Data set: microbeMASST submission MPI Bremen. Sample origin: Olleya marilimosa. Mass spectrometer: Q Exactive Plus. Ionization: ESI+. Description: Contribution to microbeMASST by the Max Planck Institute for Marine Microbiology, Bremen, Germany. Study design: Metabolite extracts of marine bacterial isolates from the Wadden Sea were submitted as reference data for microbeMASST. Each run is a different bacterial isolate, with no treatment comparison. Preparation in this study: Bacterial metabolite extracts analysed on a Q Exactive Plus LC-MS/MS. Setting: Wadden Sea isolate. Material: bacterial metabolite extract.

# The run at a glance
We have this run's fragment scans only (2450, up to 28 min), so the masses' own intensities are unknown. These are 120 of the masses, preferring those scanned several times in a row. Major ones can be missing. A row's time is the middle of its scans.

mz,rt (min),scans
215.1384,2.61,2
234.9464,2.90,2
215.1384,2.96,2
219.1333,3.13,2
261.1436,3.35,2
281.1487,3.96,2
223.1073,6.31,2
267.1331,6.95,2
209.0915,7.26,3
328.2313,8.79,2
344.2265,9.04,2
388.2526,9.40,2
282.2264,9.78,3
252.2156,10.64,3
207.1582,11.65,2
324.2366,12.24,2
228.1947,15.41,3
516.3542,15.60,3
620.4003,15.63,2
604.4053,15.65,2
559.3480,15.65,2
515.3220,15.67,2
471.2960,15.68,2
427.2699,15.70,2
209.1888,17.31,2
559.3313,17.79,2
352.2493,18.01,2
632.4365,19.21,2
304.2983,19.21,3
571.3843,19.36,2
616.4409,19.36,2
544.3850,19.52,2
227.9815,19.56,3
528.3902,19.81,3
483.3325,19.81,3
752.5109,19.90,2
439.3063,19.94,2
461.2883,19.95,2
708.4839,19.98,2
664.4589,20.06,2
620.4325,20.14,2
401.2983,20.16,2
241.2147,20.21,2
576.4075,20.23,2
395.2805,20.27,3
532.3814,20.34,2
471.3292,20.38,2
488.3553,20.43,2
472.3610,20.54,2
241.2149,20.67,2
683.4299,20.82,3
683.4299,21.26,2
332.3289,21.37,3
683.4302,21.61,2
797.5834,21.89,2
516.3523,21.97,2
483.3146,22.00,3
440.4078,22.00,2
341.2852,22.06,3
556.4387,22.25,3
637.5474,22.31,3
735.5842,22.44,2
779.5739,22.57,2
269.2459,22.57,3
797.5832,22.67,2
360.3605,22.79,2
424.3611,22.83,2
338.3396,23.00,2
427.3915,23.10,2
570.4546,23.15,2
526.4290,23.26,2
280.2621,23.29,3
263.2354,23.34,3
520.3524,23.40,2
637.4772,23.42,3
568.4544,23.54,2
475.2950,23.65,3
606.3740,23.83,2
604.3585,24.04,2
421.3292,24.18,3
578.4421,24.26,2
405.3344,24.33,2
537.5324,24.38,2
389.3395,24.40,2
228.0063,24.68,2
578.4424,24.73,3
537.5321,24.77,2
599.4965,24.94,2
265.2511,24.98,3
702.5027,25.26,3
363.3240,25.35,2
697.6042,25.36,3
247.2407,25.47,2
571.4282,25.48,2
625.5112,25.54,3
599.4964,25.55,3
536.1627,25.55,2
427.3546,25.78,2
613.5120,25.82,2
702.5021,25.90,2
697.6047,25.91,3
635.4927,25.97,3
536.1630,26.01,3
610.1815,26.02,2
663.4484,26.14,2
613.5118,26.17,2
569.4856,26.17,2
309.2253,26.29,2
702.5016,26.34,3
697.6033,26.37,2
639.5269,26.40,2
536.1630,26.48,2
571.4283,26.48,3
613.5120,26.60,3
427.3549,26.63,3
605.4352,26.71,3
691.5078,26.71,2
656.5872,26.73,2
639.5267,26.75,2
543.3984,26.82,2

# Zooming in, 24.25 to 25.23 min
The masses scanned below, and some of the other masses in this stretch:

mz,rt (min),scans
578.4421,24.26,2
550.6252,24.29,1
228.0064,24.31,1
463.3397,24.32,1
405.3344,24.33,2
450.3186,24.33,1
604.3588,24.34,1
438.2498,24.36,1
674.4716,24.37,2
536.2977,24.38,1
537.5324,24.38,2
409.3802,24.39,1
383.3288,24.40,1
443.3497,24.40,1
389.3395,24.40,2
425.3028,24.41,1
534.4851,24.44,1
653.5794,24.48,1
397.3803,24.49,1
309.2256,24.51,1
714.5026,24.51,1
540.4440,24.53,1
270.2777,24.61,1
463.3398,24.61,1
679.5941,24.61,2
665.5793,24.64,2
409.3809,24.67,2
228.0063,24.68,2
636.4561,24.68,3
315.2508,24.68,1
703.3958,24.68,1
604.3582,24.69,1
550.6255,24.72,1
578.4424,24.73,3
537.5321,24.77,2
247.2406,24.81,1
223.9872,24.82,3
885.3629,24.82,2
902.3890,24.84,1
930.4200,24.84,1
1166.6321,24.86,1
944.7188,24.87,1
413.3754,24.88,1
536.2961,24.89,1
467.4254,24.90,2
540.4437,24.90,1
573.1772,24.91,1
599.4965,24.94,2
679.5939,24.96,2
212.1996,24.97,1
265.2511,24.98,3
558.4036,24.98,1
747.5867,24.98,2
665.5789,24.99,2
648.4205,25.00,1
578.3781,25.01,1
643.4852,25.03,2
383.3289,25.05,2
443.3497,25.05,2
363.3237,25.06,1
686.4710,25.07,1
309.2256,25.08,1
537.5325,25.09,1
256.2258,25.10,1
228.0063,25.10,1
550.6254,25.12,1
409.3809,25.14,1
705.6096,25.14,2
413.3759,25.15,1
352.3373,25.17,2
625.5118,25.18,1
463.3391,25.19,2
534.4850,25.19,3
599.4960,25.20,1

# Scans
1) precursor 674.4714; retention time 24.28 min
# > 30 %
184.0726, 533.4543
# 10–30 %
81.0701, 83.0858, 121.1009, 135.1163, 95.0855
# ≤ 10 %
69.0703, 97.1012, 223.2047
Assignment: The ion is C36H69NO8P+. Confidence 0.98. Likely class: Glycerophospholipids.
Peak assignments: m/z 69.0703 C5H9+; m/z 81.0701 C6H9+; m/z 83.0858 C6H11+; m/z 95.0855 C7H11+; m/z 97.1012 C7H13+; m/z 121.1009 C9H13+; m/z 135.1163 C10H15+; m/z 184.0726 C5H15NO4P+; m/z 223.2047 C15H27O+; m/z 533.4543 C34H61O4+ (C2H8NO4P lost)

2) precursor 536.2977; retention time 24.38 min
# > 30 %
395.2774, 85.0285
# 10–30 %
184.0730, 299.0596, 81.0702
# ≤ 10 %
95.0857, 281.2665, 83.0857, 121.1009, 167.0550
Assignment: Tentative formulas, best first: C32H42NO6+ 0.64; C25H47NO9P+ 0.11. If C32H42NO6+: assigned ions: 167.0550 C5H11O6+, 121.1009 C9H13+, 95.0857 C7H11+, 85.0285 C4H5O2+, 83.0857 C6H11+, 81.0702 C6H9+.

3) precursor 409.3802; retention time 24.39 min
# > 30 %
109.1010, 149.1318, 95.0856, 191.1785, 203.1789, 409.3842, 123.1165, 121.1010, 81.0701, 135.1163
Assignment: The ion is C30H49+. Confidence 1.00.
Peak assignments: m/z 81.0701 C6H9+; m/z 95.0856 C7H11+; m/z 109.1010 C8H13+; m/z 121.1010 C9H13+; m/z 123.1165 C9H15+; m/z 135.1163 C10H15+; m/z 149.1318 C11H17+; m/z 191.1785 C14H23+; m/z 203.1789 C15H23+; m/z 409.3842 precursor

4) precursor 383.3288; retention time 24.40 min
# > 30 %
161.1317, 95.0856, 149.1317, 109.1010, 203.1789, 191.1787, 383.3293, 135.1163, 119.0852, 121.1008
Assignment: The ion is C27H43O+. Confidence 1.00.
Peak assignments: m/z 95.0856 C7H11+; m/z 109.1010 C8H13+; m/z 119.0852 C9H11+; m/z 121.1008 C9H13+; m/z 135.1163 C10H15+; m/z 149.1317 C11H17+; m/z 161.1317 C12H17+; m/z 191.1787 C14H23+ (C13H20O lost); m/z 203.1789 C15H23+ (C12H20O lost); m/z 383.3293 precursor

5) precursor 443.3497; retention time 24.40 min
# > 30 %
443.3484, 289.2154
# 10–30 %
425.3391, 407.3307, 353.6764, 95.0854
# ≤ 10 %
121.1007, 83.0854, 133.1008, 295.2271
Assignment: The ion is C29H47O3+. Confidence 1.00.
Peak assignments: m/z 83.0854 C6H11+; m/z 95.0854 C7H11+; m/z 121.1007 C9H13+; m/z 133.1008 C10H13+; m/z 289.2154 C19H29O2+ (C10H18O lost); m/z 295.2271 C18H31O3+ (C11H16 lost); m/z 407.3307 C29H43O+ (2 H2O lost); m/z 425.3391 C29H45O2+ (H2O lost); m/z 443.3484 precursor

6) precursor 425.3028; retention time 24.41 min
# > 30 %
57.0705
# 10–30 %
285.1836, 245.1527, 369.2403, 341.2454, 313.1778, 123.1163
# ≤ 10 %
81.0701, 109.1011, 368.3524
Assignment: The ion is C28H41O3+. Confidence 0.93.
Peak assignments: m/z 57.0705 C4H9+; m/z 81.0701 C6H9+; m/z 109.1011 C8H13+; m/z 123.1163 C9H15+; m/z 245.1527 C16H21O2+ (C12H20O lost); m/z 285.1836 C19H25O2+ (C9H16O lost); m/z 313.1778 C20H25O3+ (C8H16 lost); m/z 341.2454 C23H33O2+ (C5H8O lost); m/z 369.2403 C24H33O3+ (C4H8 lost)

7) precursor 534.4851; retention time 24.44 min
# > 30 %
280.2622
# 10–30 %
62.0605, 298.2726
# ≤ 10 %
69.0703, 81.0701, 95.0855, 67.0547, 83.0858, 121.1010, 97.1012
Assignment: Ion C34H64NO3+, likely [M+H]+ of C34H63NO3; structure open. Confidence 0.86.
Peak assignments: m/z 62.0605 C2H8NO+; m/z 67.0547 C5H7+; m/z 69.0703 C5H9+; m/z 81.0701 C6H9+; m/z 83.0858 C6H11+; m/z 95.0855 C7H11+; m/z 97.1012 C7H13+; m/z 121.1010 C9H13+; m/z 280.2622 C18H34NO+; m/z 298.2726 C18H36NO2+

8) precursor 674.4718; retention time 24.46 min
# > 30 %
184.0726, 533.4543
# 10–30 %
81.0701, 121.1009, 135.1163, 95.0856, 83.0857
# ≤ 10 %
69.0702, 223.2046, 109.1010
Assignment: The ion is C36H69NO8P+. Confidence 0.98. Likely class: Glycerophospholipids.
Peak assignments: m/z 69.0702 C5H9+; m/z 81.0701 C6H9+; m/z 83.0857 C6H11+; m/z 95.0856 C7H11+; m/z 109.1010 C8H13+; m/z 121.1009 C9H13+; m/z 135.1163 C10H15+; m/z 184.0726 C5H15NO4P+; m/z 223.2046 C15H27O+; m/z 533.4543 C34H61O4+ (C2H8NO4P lost)

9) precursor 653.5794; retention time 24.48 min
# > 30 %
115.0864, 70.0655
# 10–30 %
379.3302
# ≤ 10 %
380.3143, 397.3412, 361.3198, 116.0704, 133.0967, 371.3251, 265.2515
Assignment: Ion C39H77N2O5+, likely [M+H]+ of C39H76N2O5; structure open. Confidence 1.00. Likely class: Carboxylic acids and derivatives.
Structure candidates for C39H76N2O5 [M+H]+, most likely first: CCCCCCCCCCCCCCCC(=O)OC(CCCCCCCCCCCCCCC)CC(=O)NC(CCCN)C(=O)O (45%); other (55%)
Peak assignments: m/z 70.0655 C4H8N+; m/z 115.0864 C5H11N2O+; m/z 116.0704 C5H10NO2+; m/z 379.3302 C23H43N2O2+; m/z 380.3143 C23H42NO3+; m/z 397.3412 C23H45N2O3+

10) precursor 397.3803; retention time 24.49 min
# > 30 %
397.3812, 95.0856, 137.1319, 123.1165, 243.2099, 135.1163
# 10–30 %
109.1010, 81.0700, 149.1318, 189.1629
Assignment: The ion is C29H49+. Confidence 0.99. Likely class: Steroids and steroid derivatives.
Peak assignments: m/z 81.0700 C6H9+; m/z 95.0856 C7H11+; m/z 109.1010 C8H13+; m/z 123.1165 C9H15+; m/z 135.1163 C10H15+; m/z 137.1319 C10H17+; m/z 149.1318 C11H17+; m/z 189.1629 C14H21+; m/z 243.2099 C18H27+ (C11H22 lost); m/z 397.3812 precursor

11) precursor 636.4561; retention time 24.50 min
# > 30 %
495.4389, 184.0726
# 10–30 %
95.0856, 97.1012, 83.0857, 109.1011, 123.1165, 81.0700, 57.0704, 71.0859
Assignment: The ion is C33H67NO8P+. Confidence 1.00. Likely class: Glycerophospholipids.
Peak assignments: m/z 57.0704 C4H9+; m/z 71.0859 C5H11+; m/z 81.0700 C6H9+; m/z 83.0857 C6H11+; m/z 95.0856 C7H11+; m/z 97.1012 C7H13+; m/z 109.1011 C8H13+; m/z 123.1165 C9H15+; m/z 184.0726 C5H15NO4P+; m/z 495.4389 C31H59O4+ (C2H8NO4P lost)

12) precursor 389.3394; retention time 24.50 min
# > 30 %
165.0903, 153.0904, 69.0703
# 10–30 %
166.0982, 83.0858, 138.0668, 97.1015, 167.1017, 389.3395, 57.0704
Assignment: Ion formula probably C26H45O2+. Confidence 0.76.
Peak assignments: m/z 57.0704 C4H9+; m/z 69.0703 C5H9+; m/z 83.0858 C6H11+; m/z 97.1015 C7H13+; m/z 138.0668 C8H10O2+•; m/z 153.0904 C9H13O2+; m/z 165.0903 C10H13O2+; m/z 166.0982 C10H14O2+•; m/z 389.3395 precursor

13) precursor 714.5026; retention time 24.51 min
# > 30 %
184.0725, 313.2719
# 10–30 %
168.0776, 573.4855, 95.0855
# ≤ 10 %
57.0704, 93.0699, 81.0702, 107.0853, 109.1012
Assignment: The ion is C39H73NO8P+. Confidence 0.99. Likely class: Glycerophospholipids.
Peak assignments: m/z 57.0704 C4H9+; m/z 81.0702 C6H9+; m/z 93.0699 C7H9+; m/z 95.0855 C7H11+; m/z 107.0853 C8H11+; m/z 109.1012 C8H13+; m/z 168.0776 C5H15NO3P+; m/z 184.0725 C5H15NO4P+; m/z 313.2719 C19H37O3+; m/z 573.4855 C37H65O4+ (C2H8NO4P lost)

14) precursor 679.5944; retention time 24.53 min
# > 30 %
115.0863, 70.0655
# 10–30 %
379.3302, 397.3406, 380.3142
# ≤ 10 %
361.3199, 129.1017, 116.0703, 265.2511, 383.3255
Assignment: Ion C41H79N2O5+, likely [M+H]+ of C41H78N2O5; structure open. Confidence 0.99. Likely class: Carboxylic acids and derivatives.
Structure candidates for C41H78N2O5 [M+H]+, most likely first: CCCCCCCCC=CCCCCCCCC(=O)OC(CCCCCCCCCCCCCCC)CC(=O)NC(CCCN)C(=O)O (in silico) (13%); CCCCCCCCC=CCCCCCCCC(=O)OC(CCCCCCCCC)CCCCCCCC(=O)NC(CCCN)C(=O)O (6%); CCCCCCCCC=CCCCCCCCC(=O)OC(CCCCCC)CCCCCCCCCCC(=O)NC(CCCN)C(=O)O (in silico) (3%); other (78%)
Peak assignments: m/z 70.0655 C4H8N+; m/z 115.0863 C5H11N2O+; m/z 116.0703 C5H10NO2+; m/z 129.1017 C6H13N2O+; m/z 265.2511 C18H33O+; m/z 361.3199 C23H41N2O+; m/z 379.3302 C23H43N2O2+; m/z 380.3142 C23H42NO3+; m/z 383.3255 C22H43N2O3+; m/z 397.3406 C23H45N2O3+

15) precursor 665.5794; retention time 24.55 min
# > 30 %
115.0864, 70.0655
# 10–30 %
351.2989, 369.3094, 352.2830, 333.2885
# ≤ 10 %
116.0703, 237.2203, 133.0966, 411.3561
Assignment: Ion C40H77N2O5+, likely [M+H]+ of C40H76N2O5; structure open. Confidence 0.97. Likely class: Carboxylic acids and derivatives.
Structure candidates for C40H76N2O5 [M+H]+, most likely first: CCCCCCCCCCCCCC(CC(=O)NC(CCCN)C(=O)O)OC(=O)CCCCCCCCCC1CC1CCCCCC (47%); CCCCCCCCCC=CCCCCCCCC(=O)OC(CCCCCCCC)CCCCCCC(=O)NC(CCCN)C(=O)O (12%); CCCCCCC=CCCCCCCCC(=O)OC(CCCCCCCCCC)CCCCCCCC(=O)NC(CCCN)C(=O)O (3%); other (38%)
Peak assignments: m/z 70.0655 C4H8N+; m/z 115.0864 C5H11N2O+; m/z 116.0703 C5H10NO2+; m/z 133.0966 C5H13N2O2+; m/z 237.2203 C16H29O+; m/z 333.2885 C21H37N2O+; m/z 351.2989 C21H39N2O2+; m/z 352.2830 C21H38NO3+; m/z 369.3094 C21H41N2O3+

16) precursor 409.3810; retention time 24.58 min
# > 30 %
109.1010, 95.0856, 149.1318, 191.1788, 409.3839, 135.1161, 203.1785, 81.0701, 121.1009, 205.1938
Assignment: The ion is C30H49+. Confidence 1.00.
Peak assignments: m/z 81.0701 C6H9+; m/z 95.0856 C7H11+; m/z 109.1010 C8H13+; m/z 121.1009 C9H13+; m/z 135.1161 C10H15+; m/z 149.1318 C11H17+; m/z 191.1788 C14H23+; m/z 203.1785 C15H23+; m/z 205.1938 C15H25+; m/z 409.3839 precursor

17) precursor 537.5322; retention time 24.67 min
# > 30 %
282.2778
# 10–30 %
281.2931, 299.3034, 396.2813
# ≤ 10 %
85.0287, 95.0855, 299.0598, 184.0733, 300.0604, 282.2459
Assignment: [M+H]+ of C34H68N2O2; probably N-[2-(hexadecanoylamino)ethyl]hexadecanamide, CCCCCCCCCCCCCCCC(=O)NCCNC(=O)CCCCCCCCCCCCCCC or a near isomer. Confidence 0.70. Likely class: Fatty Acyls.
Peak assignments: m/z 85.0287 C4H5O2+; m/z 95.0855 C7H11+; m/z 281.2931 C18H37N2+; m/z 282.2778 C18H36NO+; m/z 299.3034 C18H39N2O+

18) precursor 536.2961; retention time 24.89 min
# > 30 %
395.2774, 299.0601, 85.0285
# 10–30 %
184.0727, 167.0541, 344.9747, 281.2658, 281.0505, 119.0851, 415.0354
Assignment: Precursor loses C2H8NO4P to 395.2774. Fragments with one fitting formula: 119.0851 C9H11+, 85.0285 C4H5O2+.

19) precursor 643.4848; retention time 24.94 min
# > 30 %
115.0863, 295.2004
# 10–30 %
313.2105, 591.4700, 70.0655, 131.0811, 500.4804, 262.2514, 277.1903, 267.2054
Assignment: Ion formula probably C35H67N2O8+. This ion alone may not settle the call. Confidence 0.64.
Peak assignments: m/z 70.0655 C4H8N+; m/z 115.0863 C5H11N2O+; m/z 131.0811 C5H11N2O2+; m/z 262.2514 C18H32N+; m/z 267.2054 C15H27N2O2+; m/z 277.1903 C16H25N2O2+; m/z 295.2004 C16H27N2O3+; m/z 313.2105 C16H29N2O4+; m/z 500.4804 C34H62NO+ (CH5NO7 lost)

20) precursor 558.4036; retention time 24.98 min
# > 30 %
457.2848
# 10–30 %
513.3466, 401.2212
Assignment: Precursor loses C2H7N to 513.3466. Tentative formulas, best first: C34H57NO3P+ 0.15.

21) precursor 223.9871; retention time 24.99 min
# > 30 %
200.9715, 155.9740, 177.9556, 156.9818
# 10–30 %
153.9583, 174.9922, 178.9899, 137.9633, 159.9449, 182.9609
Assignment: Reads as inorganic or metal-containing ion. Confidence 0.80.

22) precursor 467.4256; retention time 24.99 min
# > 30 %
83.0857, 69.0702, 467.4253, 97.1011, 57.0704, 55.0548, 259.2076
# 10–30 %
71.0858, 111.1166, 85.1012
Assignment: Fragments with one fitting formula: 111.1166 C8H15+, 97.1011 C7H13+, 85.1012 C6H13+, 83.0857 C6H11+, 71.0858 C5H11+, 69.0702 C5H9+, 57.0704 C4H9+, 55.0548 C4H7+. Tentative formulas, best first: C30H59OS+ 0.46.

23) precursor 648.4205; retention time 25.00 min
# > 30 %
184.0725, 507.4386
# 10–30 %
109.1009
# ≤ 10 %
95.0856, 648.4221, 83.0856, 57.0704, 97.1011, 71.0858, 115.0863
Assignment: Ion formula probably C33H63NO9P+. Confidence 0.77. Likely class: Glycerophospholipids.
Peak assignments: m/z 57.0704 C4H9+; m/z 71.0858 C5H11+; m/z 83.0856 C6H11+; m/z 95.0856 C7H11+; m/z 97.1011 C7H13+; m/z 109.1009 C8H13+; m/z 184.0725 C5H15NO4P+; m/z 507.4386 C32H59O4+ (CH4NO5P lost); m/z 648.4221 precursor

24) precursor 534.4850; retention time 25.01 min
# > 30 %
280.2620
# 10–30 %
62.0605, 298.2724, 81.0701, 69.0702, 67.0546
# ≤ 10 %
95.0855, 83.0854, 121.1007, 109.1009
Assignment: Ion C34H64NO3+, likely [M+H]+ of C34H63NO3; structure open. Confidence 0.86.
Peak assignments: m/z 62.0605 C2H8NO+; m/z 67.0546 C5H7+; m/z 69.0702 C5H9+; m/z 81.0701 C6H9+; m/z 83.0854 C6H11+; m/z 95.0855 C7H11+; m/z 109.1009 C8H13+; m/z 121.1007 C9H13+; m/z 280.2620 C18H34NO+; m/z 298.2724 C18H36NO2+

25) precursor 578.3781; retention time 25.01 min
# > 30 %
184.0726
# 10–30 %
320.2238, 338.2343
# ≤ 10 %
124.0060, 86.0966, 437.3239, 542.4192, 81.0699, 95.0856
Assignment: Ion C29H57NO8P+, likely [M+H]+ of C29H56NO8P; structure open. Confidence 0.78. Likely class: Glycerophospholipids.
Peak assignments: m/z 86.0966 C5H12N+; m/z 184.0726 C5H15NO4P+; m/z 437.3239 C26H45O5+

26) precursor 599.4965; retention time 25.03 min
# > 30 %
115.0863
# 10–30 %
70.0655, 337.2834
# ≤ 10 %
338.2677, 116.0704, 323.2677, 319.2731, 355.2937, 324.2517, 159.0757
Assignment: Ion C34H67N2O6+, likely [M+H]+ of C34H66N2O6; structure open. Confidence 0.87. Likely class: Carboxylic acids and derivatives.
Peak assignments: m/z 70.0655 C4H8N+; m/z 115.0863 C5H11N2O+; m/z 116.0704 C5H10NO2+; m/z 319.2731 C20H35N2O+; m/z 323.2677 C19H35N2O2+; m/z 337.2834 C20H37N2O2+; m/z 338.2677 C20H36NO3+; m/z 355.2937 C20H39N2O3+

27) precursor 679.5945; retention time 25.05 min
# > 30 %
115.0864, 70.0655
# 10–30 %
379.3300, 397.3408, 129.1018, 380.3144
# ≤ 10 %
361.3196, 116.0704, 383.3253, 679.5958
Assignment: Ion C41H79N2O5+, likely [M+H]+ of C41H78N2O5; structure open. Confidence 0.98. Likely class: Carboxylic acids and derivatives.
Structure candidates for C41H78N2O5 [M+H]+, most likely first: CCCCCCCCC=CCCCCCCCC(=O)OC(CCCCCCCCCCCCCCC)CC(=O)NC(CCCN)C(=O)O (in silico) (13%); CCCCCCCCC=CCCCCCCCC(=O)OC(CCCCCCCCC)CCCCCCCC(=O)NC(CCCN)C(=O)O (6%); CCCCCCCCC=CCCCCCCCC(=O)OC(CCCCCC)CCCCCCCCCCC(=O)NC(CCCN)C(=O)O (in silico) (3%); other (78%)
Peak assignments: m/z 70.0655 C4H8N+; m/z 115.0864 C5H11N2O+; m/z 116.0704 C5H10NO2+; m/z 129.1018 C6H13N2O+; m/z 361.3196 C23H41N2O+; m/z 379.3300 C23H43N2O2+; m/z 380.3144 C23H42NO3+; m/z 383.3253 C22H43N2O3+; m/z 397.3408 C23H45N2O3+; m/z 679.5958 precursor

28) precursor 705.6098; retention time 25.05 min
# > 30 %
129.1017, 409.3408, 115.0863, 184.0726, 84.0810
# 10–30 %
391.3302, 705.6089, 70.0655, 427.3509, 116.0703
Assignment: Fragments with one fitting formula: 116.0703 C5H10NO2+, 115.0863 C5H11N2O+, 84.0810 C5H10N+, 70.0655 C4H8N+. Tentative formulas, best first: C43H81N2O5+ 0.47.

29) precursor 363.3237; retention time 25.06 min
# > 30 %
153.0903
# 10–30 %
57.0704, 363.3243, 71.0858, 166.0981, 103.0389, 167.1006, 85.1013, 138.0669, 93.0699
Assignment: Ion formula probably C24H43O2+. Confidence 0.53.
Structure candidates for C24H42O2 [M+H]+, most likely first: 1,3-dimethoxy-2-methyl-5-pentadecylbenzene, CCCCCCCCCCCCCCCc1cc(OC)c(C)c(OC)c1 (18%); 4,5,6-trimethyl-3-pentadecylcatechol, CCCCCCCCCCCCCCCc1c(C)c(C)c(C)c(O)c1O (5%); other (77%)
Peak assignments: m/z 57.0704 C4H9+; m/z 71.0858 C5H11+; m/z 85.1013 C6H13+; m/z 93.0699 C7H9+; m/z 138.0669 C8H10O2+•; m/z 153.0903 C9H13O2+; m/z 166.0981 C10H14O2+•; m/z 363.3243 precursor

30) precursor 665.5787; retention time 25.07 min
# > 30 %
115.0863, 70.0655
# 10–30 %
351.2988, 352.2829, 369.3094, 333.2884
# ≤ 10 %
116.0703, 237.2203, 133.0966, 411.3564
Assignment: Ion C40H77N2O5+, likely [M+H]+ of C40H76N2O5; structure open. Confidence 0.97. Likely class: Carboxylic acids and derivatives.
Structure candidates for C40H76N2O5 [M+H]+, most likely first: CCCCCCCCCCCCCC(CC(=O)NC(CCCN)C(=O)O)OC(=O)CCCCCCCCCC1CC1CCCCCC (47%); CCCCCCCCCC=CCCCCCCCC(=O)OC(CCCCCCCC)CCCCCCC(=O)NC(CCCN)C(=O)O (12%); CCCCCCC=CCCCCCCCC(=O)OC(CCCCCCCCCC)CCCCCCCC(=O)NC(CCCN)C(=O)O (3%); other (38%)
Peak assignments: m/z 70.0655 C4H8N+; m/z 115.0863 C5H11N2O+; m/z 116.0703 C5H10NO2+; m/z 237.2203 C16H29O+; m/z 333.2884 C21H37N2O+; m/z 351.2988 C21H39N2O2+; m/z 352.2829 C21H38NO3+; m/z 369.3094 C21H41N2O3+

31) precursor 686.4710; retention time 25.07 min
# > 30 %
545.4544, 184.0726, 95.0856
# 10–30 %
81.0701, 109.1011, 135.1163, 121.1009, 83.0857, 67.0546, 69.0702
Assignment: The ion is C37H69NO8P+. Confidence 0.97. Likely class: Glycerophospholipids.
Peak assignments: m/z 67.0546 C5H7+; m/z 69.0702 C5H9+; m/z 81.0701 C6H9+; m/z 83.0857 C6H11+; m/z 95.0856 C7H11+; m/z 109.1011 C8H13+; m/z 121.1009 C9H13+; m/z 135.1163 C10H15+; m/z 184.0726 C5H15NO4P+; m/z 545.4544 C35H61O4+ (C2H8NO4P lost)

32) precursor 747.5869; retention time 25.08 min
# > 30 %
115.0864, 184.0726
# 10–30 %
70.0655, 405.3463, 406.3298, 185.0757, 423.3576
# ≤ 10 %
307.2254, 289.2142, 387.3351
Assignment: Fragments with one fitting formula: 115.0864 C5H11N2O+, 70.0655 C4H8N+.

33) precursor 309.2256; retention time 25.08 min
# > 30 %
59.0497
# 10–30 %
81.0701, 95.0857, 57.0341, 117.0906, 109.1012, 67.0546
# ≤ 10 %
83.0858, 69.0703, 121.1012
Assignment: Ion C15H33O6+, likely [M+H]+ of C15H32O6; structure open. Confidence 0.97. Likely class: Organooxygen compounds.
Peak assignments: m/z 57.0341 C3H5O+; m/z 59.0497 C3H7O+; m/z 67.0546 C5H7+; m/z 69.0703 C5H9+; m/z 81.0701 C6H9+; m/z 83.0858 C6H11+; m/z 95.0857 C7H11+; m/z 109.1012 C8H13+; m/z 117.0906 C6H13O2+ (C9H20O4 lost)

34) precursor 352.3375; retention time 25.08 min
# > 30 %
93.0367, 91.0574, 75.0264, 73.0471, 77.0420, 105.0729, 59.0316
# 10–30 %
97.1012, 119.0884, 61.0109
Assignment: Fragments with one fitting formula: 97.1012 C7H13+.

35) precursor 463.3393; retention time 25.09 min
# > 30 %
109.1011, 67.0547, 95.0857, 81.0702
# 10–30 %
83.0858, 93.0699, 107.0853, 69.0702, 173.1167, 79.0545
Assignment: The ion is C28H47O5+. Confidence 0.93.
Peak assignments: m/z 67.0547 C5H7+; m/z 69.0702 C5H9+; m/z 79.0545 C6H7+; m/z 81.0702 C6H9+; m/z 83.0858 C6H11+; m/z 93.0699 C7H9+; m/z 95.0857 C7H11+; m/z 107.0853 C8H11+; m/z 109.1011 C8H13+; m/z 173.1167 C9H17O3+

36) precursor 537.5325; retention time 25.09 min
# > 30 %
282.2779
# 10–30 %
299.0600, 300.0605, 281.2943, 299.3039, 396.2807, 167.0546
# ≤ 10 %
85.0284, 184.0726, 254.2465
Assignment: Tentatively N-[2-(hexadecanoylamino)ethyl]hexadecanamide, CCCCCCCCCCCCCCCC(=O)NCCNC(=O)CCCCCCCCCCCCCCC or a related isomer (C34H68N2O2, [M+H]+). Confidence 0.52. Likely class: Fatty Acyls. A better scan would help confirm this.
Peak assignments: m/z 85.0284 C4H5O2+; m/z 254.2465 C16H32NO+; m/z 281.2943 C18H37N2+; m/z 282.2779 C18H36NO+; m/z 299.3039 C18H39N2O+

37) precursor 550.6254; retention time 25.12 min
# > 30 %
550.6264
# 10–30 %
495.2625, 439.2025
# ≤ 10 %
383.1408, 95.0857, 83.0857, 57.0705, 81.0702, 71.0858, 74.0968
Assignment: Fragments with one fitting formula: 95.0857 C7H11+, 83.0857 C6H11+, 81.0702 C6H9+, 74.0968 C4H12N+, 71.0858 C5H11+, 57.0705 C4H9+.

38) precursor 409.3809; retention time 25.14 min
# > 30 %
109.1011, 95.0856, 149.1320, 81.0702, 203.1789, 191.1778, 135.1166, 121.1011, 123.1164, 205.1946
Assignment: The ion is C30H49+. Confidence 1.00.
Peak assignments: m/z 81.0702 C6H9+; m/z 95.0856 C7H11+; m/z 109.1011 C8H13+; m/z 121.1011 C9H13+; m/z 123.1164 C9H15+; m/z 135.1166 C10H15+; m/z 149.1320 C11H17+; m/z 203.1789 C15H23+; m/z 205.1946 C15H25+

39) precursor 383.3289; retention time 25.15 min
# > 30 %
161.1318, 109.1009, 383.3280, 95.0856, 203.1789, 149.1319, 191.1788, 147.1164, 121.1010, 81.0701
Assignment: The ion is C27H43O+. Confidence 1.00.
Peak assignments: m/z 81.0701 C6H9+; m/z 95.0856 C7H11+; m/z 109.1009 C8H13+; m/z 121.1010 C9H13+; m/z 147.1164 C11H15+; m/z 149.1319 C11H17+; m/z 161.1318 C12H17+; m/z 191.1788 C14H23+ (C13H20O lost); m/z 203.1789 C15H23+ (C12H20O lost); m/z 383.3280 precursor

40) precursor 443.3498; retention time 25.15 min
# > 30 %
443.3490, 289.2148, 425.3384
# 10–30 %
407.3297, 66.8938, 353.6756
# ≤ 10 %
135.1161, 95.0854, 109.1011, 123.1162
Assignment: The ion is C29H47O3+. Confidence 1.00.
Peak assignments: m/z 95.0854 C7H11+; m/z 109.1011 C8H13+; m/z 123.1162 C9H15+; m/z 135.1161 C10H15+; m/z 289.2148 C19H29O2+ (C10H18O lost); m/z 407.3297 C29H43O+ (2 H2O lost); m/z 425.3384 C29H45O2+ (H2O lost); m/z 443.3490 precursor

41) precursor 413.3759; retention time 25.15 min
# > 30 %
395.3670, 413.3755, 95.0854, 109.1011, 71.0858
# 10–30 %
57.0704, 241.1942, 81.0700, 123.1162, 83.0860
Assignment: The ion is C29H49O+. Confidence 0.99.
Peak assignments: m/z 57.0704 C4H9+; m/z 71.0858 C5H11+; m/z 81.0700 C6H9+; m/z 83.0860 C6H11+; m/z 95.0854 C7H11+; m/z 109.1011 C8H13+; m/z 123.1162 C9H15+; m/z 241.1942 C18H25+ (C11H24O lost); m/z 395.3670 C29H47+ (H2O lost); m/z 413.3755 precursor

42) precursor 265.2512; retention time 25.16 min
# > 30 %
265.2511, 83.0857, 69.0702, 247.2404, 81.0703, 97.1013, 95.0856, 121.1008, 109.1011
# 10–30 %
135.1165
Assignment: The ion is C18H33O+. Confidence 1.00. Likely class: Fatty Acyls.
Peak assignments: m/z 69.0702 C5H9+ (C13H24O lost); m/z 81.0703 C6H9+ (C12H24O lost); m/z 83.0857 C6H11+ (C12H22O lost); m/z 95.0856 C7H11+ (C11H22O lost); m/z 97.1013 C7H13+ (C11H20O lost); m/z 109.1011 C8H13+ (C10H20O lost); m/z 121.1008 C9H13+ (C9H20O lost); m/z 135.1165 C10H15+ (C8H18O lost); m/z 247.2404 C18H31+ (H2O lost); m/z 265.2511 precursor

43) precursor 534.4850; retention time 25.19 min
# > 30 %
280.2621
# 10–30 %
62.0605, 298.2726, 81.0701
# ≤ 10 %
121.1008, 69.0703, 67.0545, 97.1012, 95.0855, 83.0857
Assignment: Ion C34H64NO3+, likely [M+H]+ of C34H63NO3; structure open. Confidence 0.86.
Peak assignments: m/z 62.0605 C2H8NO+; m/z 67.0545 C5H7+; m/z 69.0703 C5H9+; m/z 81.0701 C6H9+; m/z 83.0857 C6H11+; m/z 95.0855 C7H11+; m/z 97.1012 C7H13+; m/z 121.1008 C9H13+; m/z 280.2621 C18H34NO+; m/z 298.2726 C18H36NO2+

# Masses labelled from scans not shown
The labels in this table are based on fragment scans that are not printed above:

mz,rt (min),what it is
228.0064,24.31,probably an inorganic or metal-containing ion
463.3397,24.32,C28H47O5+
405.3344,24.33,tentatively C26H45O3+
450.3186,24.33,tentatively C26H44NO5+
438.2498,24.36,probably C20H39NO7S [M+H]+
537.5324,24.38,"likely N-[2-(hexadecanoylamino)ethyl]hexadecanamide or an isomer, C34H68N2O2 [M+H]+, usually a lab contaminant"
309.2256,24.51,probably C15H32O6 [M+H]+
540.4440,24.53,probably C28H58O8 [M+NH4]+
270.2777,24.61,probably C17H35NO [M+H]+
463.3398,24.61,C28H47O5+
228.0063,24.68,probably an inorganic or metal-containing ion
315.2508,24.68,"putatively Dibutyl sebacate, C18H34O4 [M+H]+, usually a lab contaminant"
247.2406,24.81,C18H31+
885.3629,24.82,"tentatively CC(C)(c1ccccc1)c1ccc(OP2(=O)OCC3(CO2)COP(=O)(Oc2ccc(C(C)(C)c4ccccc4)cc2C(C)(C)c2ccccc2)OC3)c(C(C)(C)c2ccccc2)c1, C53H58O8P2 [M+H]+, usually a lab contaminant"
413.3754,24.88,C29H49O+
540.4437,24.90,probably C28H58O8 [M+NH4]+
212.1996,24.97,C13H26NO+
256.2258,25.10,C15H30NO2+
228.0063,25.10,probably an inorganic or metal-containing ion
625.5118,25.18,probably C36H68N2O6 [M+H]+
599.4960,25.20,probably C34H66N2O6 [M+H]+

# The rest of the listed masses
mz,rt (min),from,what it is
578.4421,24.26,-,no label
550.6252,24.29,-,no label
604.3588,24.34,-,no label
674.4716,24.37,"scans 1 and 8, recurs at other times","C36H69NO8P+ (perhaps background, or a peak's tail)"
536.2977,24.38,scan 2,no label
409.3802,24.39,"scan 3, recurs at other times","C30H49+ (perhaps background, or a peak's tail)"
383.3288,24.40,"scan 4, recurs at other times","C27H43O+ (perhaps background, or a peak's tail)"
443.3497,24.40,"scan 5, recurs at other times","C29H47O3+ (perhaps background, or a peak's tail)"
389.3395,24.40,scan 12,tentatively C26H45O2+
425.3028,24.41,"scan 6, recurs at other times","C28H41O3+ (perhaps background, or a peak's tail)"
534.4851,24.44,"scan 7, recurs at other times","probably C34H63NO3 [M+H]+ (perhaps background, or a peak's tail)"
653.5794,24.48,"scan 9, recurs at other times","probably C39H76N2O5 [M+H]+ (perhaps background, or a peak's tail)"
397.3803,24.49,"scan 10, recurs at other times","C29H49+ (perhaps background, or a peak's tail)"
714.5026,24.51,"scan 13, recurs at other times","C39H73NO8P+ (perhaps background, or a peak's tail)"
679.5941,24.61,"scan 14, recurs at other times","probably C41H78N2O5 [M+H]+ (perhaps background, or a peak's tail)"
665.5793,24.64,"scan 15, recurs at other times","probably C40H76N2O5 [M+H]+ (perhaps background, or a peak's tail)"
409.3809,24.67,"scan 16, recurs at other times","C30H49+ (perhaps background, or a peak's tail)"
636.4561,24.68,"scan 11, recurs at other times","C33H67NO8P+ (perhaps background, or a peak's tail)"
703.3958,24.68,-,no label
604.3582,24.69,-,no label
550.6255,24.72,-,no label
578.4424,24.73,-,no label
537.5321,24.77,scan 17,"likely N-[2-(hexadecanoylamino)ethyl]hexadecanamide or an isomer, C34H68N2O2 [M+H]+, usually a lab contaminant"
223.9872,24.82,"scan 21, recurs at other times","probably an inorganic or metal-containing ion (perhaps background, or a peak's tail)"
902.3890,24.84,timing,"probably [M+NH4]+ of the molecule that gives 885.3629 (C53H58O8P2), usually a lab contaminant"
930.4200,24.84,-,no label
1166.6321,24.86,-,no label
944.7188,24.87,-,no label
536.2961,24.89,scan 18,no label
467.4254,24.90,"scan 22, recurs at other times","no label (perhaps background, or a peak's tail)"
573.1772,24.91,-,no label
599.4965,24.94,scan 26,probably C34H66N2O6 [M+H]+
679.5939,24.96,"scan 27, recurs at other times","probably C41H78N2O5 [M+H]+ (perhaps background, or a peak's tail)"
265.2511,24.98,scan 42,C18H33O+
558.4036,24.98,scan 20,no label
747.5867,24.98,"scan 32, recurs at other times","no label (perhaps background, or a peak's tail)"
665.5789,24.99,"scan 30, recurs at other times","probably C40H76N2O5 [M+H]+ (perhaps background, or a peak's tail)"
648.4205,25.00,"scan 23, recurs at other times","tentatively C33H63NO9P+ (perhaps background, or a peak's tail)"
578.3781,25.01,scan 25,probably C29H56NO8P [M+H]+
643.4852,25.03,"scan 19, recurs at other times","tentatively C35H67N2O8+ (perhaps background, or a peak's tail)"
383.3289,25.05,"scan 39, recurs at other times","C27H43O+ (perhaps background, or a peak's tail)"
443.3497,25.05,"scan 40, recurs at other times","C29H47O3+ (perhaps background, or a peak's tail)"
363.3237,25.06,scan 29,tentatively C24H43O2+
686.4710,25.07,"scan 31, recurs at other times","C37H69NO8P+ (perhaps background, or a peak's tail)"
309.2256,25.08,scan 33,probably C15H32O6 [M+H]+
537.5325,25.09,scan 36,"tentatively N-[2-(hexadecanoylamino)ethyl]hexadecanamide or an isomer, C34H68N2O2 [M+H]+, usually a lab contaminant"
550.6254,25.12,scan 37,no label
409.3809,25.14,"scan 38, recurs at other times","C30H49+ (perhaps background, or a peak's tail)"
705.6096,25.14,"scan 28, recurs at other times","no label (perhaps background, or a peak's tail)"
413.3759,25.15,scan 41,C29H49O+
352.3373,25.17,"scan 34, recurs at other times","no label (perhaps background, or a peak's tail)"
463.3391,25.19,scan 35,C28H47O5+
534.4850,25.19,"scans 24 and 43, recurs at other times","probably C34H63NO3 [M+H]+ (perhaps background, or a peak's tail)"

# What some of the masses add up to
- At 24.82 min, 2 masses probably come from one molecule, tentatively CC(C)(c1ccccc1)c1ccc(OP2(=O)OCC3(CO2)COP(=O)(Oc2ccc(C(C)(C)c4ccccc4)cc2C(C)(C)c2ccccc2)OC3)c(C(C)(C)c2ccccc2)c1 (C53H58O8P2), usually a lab contaminant: 885.3629 [M+H]+ and 902.3890 [M+NH4]+.